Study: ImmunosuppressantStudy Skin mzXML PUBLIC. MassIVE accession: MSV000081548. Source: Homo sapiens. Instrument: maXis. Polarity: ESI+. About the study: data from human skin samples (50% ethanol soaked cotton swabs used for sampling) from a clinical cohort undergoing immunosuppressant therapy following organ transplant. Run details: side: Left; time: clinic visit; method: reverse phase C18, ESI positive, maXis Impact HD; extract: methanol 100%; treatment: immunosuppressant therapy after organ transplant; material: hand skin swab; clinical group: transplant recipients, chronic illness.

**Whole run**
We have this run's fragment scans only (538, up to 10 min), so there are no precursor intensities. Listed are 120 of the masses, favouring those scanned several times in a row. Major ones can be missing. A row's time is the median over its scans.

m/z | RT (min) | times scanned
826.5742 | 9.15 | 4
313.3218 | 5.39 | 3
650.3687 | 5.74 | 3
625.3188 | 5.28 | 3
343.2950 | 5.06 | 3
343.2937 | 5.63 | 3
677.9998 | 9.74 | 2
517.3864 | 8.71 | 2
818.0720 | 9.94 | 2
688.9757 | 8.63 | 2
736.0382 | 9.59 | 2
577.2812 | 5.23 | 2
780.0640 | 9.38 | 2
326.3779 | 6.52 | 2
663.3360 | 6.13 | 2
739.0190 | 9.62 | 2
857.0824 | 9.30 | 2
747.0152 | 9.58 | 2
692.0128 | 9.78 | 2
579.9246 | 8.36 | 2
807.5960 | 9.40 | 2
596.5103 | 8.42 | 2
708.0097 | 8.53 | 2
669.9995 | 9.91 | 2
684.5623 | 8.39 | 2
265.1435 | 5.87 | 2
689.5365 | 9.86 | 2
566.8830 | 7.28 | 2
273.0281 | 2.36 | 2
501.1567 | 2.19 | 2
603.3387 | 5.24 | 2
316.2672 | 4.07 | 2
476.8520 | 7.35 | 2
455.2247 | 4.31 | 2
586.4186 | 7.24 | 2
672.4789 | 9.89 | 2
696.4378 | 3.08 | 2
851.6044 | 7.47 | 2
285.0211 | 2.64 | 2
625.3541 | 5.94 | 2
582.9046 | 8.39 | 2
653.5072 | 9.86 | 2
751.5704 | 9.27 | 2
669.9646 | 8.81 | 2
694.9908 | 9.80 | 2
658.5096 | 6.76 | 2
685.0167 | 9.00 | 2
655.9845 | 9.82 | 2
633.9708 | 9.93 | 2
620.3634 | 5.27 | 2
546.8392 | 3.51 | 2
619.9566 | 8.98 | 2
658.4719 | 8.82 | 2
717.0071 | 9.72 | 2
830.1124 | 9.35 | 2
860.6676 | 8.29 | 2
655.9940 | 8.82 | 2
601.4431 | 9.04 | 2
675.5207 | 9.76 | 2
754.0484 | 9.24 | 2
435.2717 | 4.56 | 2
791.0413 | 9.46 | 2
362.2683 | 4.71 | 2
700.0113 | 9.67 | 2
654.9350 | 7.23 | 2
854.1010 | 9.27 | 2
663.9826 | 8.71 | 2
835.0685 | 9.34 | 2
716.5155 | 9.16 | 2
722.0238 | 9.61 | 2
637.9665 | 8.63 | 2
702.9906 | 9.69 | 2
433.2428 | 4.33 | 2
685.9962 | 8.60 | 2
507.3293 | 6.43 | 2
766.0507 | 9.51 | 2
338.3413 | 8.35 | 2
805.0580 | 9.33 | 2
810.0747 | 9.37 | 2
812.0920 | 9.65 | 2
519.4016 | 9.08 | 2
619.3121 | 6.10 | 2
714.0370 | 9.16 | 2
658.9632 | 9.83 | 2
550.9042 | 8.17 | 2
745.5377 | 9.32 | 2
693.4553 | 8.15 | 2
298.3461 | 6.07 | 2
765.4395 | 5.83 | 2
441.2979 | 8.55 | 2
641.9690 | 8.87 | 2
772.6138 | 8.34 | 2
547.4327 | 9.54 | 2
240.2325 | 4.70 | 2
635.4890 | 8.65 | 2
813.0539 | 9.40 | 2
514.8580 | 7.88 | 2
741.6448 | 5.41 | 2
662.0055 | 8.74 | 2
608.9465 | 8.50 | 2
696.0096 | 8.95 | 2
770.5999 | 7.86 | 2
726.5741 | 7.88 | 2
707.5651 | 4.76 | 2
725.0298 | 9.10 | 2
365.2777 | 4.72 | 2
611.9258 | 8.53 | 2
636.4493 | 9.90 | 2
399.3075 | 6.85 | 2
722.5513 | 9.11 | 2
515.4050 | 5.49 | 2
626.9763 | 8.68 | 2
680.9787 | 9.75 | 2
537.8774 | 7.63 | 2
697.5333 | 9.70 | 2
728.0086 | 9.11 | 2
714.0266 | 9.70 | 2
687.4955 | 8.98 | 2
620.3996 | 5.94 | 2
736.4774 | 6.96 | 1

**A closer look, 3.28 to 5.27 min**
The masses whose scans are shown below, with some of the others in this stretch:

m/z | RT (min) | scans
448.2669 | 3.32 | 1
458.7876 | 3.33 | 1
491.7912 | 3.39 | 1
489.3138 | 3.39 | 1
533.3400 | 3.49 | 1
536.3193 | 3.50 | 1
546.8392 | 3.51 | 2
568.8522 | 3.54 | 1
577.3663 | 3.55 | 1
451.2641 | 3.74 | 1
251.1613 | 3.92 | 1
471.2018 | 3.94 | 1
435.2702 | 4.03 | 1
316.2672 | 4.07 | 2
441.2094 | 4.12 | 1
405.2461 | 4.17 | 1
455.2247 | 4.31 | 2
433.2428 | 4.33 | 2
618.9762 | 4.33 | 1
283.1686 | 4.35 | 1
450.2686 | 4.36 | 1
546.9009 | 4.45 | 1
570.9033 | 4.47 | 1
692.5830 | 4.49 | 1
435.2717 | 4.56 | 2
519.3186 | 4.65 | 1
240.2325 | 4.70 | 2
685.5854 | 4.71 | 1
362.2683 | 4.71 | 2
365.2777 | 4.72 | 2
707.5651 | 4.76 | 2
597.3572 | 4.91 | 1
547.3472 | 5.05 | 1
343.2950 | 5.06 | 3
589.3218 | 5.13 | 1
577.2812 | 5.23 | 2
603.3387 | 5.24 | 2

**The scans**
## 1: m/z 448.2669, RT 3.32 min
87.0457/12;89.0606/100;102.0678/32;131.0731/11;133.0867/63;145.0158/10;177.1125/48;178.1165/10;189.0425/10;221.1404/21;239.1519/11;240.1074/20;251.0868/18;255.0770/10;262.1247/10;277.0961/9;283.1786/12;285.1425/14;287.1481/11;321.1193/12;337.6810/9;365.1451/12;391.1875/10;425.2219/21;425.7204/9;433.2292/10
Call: By mass alone: 89.0606 C4H9O2+. Often a marker: 89.0606 (polyethylene glycol unit); isomers are possible.

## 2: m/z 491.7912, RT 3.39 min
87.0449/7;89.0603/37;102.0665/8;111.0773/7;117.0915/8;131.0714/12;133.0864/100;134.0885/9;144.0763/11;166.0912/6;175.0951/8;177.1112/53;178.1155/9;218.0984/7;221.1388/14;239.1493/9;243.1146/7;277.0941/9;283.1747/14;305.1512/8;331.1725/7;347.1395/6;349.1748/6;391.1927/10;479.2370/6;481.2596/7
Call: By mass alone: 144.0763 C5H10N3O2+, 131.0714 C6H11O3+, 117.0915 C6H13O2+, 89.0603 C4H9O2+, 87.0449 C4H7O2+. Often a marker: 89.0603 (polyethylene glycol unit); isomers are possible.

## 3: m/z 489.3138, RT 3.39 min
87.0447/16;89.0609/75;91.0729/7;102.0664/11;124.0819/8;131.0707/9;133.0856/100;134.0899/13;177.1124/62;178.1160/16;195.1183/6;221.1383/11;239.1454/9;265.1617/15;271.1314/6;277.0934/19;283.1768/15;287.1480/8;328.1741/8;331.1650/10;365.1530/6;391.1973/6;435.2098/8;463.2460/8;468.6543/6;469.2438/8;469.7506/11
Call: By mass alone: 131.0707 C6H11O3+, 87.0447 C4H7O2+.

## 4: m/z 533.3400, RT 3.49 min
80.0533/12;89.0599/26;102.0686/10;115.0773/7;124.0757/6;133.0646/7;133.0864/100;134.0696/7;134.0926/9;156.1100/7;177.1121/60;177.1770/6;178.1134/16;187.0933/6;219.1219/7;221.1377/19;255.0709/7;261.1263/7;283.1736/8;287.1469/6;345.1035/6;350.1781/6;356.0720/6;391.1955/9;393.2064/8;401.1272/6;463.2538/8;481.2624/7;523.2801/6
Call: By mass alone: 89.0599 C4H9O2+. Often a marker: 89.0599 (polyethylene glycol unit); isomers are possible.

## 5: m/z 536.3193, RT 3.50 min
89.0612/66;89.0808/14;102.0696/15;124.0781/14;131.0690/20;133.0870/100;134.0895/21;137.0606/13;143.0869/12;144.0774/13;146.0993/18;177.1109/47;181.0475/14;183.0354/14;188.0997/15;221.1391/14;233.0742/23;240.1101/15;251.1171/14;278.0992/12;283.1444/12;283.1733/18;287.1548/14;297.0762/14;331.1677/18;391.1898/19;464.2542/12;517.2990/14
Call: By mass alone: 137.0606 C8H9O2+.

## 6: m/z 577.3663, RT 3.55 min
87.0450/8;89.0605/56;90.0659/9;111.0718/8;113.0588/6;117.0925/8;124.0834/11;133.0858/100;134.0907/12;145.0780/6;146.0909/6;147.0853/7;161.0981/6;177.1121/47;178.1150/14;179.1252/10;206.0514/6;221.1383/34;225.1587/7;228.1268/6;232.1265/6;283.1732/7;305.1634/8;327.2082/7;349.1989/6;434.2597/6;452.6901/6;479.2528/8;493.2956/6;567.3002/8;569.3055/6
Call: By mass alone: 89.0605 C4H9O2+, 87.0450 C4H7O2+. Often a marker: 89.0605 (polyethylene glycol unit); isomers are possible.

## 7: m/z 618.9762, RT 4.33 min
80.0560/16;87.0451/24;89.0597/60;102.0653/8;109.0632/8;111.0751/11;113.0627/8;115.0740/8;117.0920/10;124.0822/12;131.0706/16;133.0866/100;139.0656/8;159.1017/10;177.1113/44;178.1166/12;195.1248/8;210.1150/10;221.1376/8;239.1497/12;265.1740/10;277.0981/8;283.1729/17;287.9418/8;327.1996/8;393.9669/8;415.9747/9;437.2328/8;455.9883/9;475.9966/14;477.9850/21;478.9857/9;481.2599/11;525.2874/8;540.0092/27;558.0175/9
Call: By mass alone: 117.0920 C6H13O2+, 102.0653 C3H8N3O+, 89.0597 C4H9O2+, 87.0451 C4H7O2+. Often a marker: 89.0597 (polyethylene glycol unit); isomers are possible.

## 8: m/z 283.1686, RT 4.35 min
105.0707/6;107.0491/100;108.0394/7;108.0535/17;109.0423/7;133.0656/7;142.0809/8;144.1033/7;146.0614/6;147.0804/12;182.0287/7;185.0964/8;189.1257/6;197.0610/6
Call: Ion formula C19H23O2+; adduct and structure open.
Candidates for C19H24O3 [M+H-H2O]+, with the chance of each:
- Centrolobol, Oc1ccc(CCCCC(O)CCc2ccc(O)cc2)cc1 (0.10)
- not listed (0.90)
Peaks:
- 197.0610 C13H9O2+ loss of C6H14
- 185.0964 C13H13O+ loss of C6H10O
- 147.0804 C10H11O+
- 133.0656 C9H9O+
- 107.0491 C7H7O+
- 105.0707 C8H9+

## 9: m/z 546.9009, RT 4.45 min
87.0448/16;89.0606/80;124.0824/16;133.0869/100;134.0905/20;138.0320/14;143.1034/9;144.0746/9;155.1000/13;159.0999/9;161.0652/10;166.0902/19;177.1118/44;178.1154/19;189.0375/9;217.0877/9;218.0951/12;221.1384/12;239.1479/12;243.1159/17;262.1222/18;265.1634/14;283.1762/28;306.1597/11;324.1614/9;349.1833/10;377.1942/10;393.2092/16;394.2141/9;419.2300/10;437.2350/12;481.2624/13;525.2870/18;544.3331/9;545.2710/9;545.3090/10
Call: By mass alone: 89.0606 C4H9O2+, 87.0448 C4H7O2+. Often a marker: 89.0606 (polyethylene glycol unit); isomers are possible.

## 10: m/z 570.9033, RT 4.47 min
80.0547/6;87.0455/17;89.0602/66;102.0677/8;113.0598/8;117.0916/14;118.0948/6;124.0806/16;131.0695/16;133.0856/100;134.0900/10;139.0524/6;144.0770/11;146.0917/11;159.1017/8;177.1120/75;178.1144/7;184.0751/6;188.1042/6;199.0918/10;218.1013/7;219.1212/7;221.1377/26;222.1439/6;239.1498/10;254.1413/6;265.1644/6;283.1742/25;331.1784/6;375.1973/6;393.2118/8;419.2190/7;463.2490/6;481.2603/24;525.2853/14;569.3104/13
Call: By mass alone: 146.0917 C5H12N3O2+, 117.0916 C6H13O2+, 89.0602 C4H9O2+. Often a marker: 89.0602 (polyethylene glycol unit); isomers are possible.

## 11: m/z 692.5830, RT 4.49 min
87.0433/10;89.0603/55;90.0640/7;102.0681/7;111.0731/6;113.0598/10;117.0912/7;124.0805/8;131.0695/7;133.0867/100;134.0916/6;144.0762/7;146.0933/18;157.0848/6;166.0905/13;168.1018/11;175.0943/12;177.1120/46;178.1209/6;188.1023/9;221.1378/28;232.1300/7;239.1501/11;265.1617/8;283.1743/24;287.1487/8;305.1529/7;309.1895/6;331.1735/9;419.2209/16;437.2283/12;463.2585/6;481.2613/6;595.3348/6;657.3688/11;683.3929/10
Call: By mass alone: 144.0762 C5H10N3O2+, 89.0603 C4H9O2+, 87.0433 C4H7O2+. Often a marker: 89.0603 (polyethylene glycol unit); isomers are possible.

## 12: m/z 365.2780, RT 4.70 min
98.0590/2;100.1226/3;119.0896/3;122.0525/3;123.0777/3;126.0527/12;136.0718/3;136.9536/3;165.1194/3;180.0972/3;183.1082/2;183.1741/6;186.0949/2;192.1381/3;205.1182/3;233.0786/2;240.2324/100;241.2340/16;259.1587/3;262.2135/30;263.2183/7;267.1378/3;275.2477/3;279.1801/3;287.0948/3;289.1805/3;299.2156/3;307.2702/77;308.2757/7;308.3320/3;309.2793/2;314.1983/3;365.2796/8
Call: [M+Na]+ of C19H38N2O3: Lauramidopropyl betaine, CCCCCCCCCCCC(=O)NCCC[N+](C)(C)CC(=O)[O-], or an isomer much like it. Class: Carboxylic acids and derivatives.
Peaks:
- 365.2796 C19H38N2NaO3+ (precursor)
- 307.2702 C17H36N2NaO+ loss of C2H2O2
- 262.2135 C15H29NNaO+
- 240.2324 C15H30NO+
- 183.1741 C12H23O+
- 126.0527 C4H9NNaO2+

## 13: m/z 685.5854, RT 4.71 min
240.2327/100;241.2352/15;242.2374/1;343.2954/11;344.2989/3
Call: Elutes with scan 12, and together they fit one molecule, C19H38N2O3, as [M+Na]+ there and [2M+H]+ here. That would make the ion C38H77N4O6+.
Peaks:
- 343.2954 C19H39N2O3+
- 240.2327 C15H30NO+

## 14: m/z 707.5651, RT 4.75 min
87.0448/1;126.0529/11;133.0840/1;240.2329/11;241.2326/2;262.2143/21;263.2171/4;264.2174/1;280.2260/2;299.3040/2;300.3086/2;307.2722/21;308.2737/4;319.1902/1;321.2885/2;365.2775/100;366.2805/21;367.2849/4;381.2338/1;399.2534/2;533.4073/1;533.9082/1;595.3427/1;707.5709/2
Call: Appears at about the same time as scan 12, and the two masses fit one molecule, C19H38N2O3, as [M+Na]+ there and [2M+Na]+ here. So this ion is probably C38H76N4NaO6+.
Peaks:
- 707.5709 C38H76N4NaO6+ (precursor)
- 240.2329 C15H30NO+
- 126.0529 C4H9NNaO2+

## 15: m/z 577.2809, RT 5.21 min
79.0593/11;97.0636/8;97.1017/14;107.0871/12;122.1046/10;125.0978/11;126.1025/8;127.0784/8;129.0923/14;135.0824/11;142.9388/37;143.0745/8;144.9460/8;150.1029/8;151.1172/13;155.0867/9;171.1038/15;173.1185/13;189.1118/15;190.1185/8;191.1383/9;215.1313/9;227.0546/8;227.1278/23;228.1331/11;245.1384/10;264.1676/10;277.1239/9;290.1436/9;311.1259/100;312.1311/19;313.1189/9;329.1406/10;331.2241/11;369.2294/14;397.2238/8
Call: By mass alone: 97.1017 C7H13+.

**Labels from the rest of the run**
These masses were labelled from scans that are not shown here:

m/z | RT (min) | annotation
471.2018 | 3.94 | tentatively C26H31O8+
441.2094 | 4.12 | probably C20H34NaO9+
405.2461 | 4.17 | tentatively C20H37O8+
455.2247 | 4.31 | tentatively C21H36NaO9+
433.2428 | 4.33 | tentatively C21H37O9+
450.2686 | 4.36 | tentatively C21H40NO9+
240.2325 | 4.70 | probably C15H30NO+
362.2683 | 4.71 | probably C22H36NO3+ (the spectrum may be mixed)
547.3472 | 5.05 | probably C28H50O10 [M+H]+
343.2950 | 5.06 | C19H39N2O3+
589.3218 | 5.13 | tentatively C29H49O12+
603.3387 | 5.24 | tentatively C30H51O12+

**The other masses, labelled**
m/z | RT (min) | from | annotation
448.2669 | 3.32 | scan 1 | no label
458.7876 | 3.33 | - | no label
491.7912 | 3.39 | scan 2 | no label
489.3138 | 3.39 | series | probably an ethoxylated polymer, in a series with steps of C2H4O
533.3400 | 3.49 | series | probably an ethoxylated polymer, in a series with steps of C2H4O
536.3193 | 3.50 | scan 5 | no label
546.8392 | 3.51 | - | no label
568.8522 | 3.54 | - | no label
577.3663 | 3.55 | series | probably an ethoxylated polymer, in a series with steps of C2H4O
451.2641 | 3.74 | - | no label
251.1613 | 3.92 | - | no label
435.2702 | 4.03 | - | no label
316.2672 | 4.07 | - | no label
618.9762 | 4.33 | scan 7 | no label
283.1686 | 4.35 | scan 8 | C19H23O2+
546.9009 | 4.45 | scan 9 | no label
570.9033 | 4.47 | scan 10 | no label
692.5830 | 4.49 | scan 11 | no label
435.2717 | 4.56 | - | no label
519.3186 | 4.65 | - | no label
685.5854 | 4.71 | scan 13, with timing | probably [2M+H]+ of the molecule that gives 365.2777 (Lauramidopropyl betaine or an isomer), usually a lab contaminant
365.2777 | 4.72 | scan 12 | Lauramidopropyl betaine or an isomer, C19H38N2O3 [M+Na]+, usually a lab contaminant
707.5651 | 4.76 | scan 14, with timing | probably [2M+Na]+ of the molecule that gives 365.2777 (Lauramidopropyl betaine or an isomer), usually a lab contaminant
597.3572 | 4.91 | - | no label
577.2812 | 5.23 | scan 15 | no label

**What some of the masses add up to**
- At 4.72 min, 3 masses probably come from one molecule, Lauramidopropyl betaine or an isomer (C19H38N2O3), usually a lab contaminant: 365.2777 [M+Na]+, 685.5854 [2M+H]+ and 707.5651 [2M+Na]+.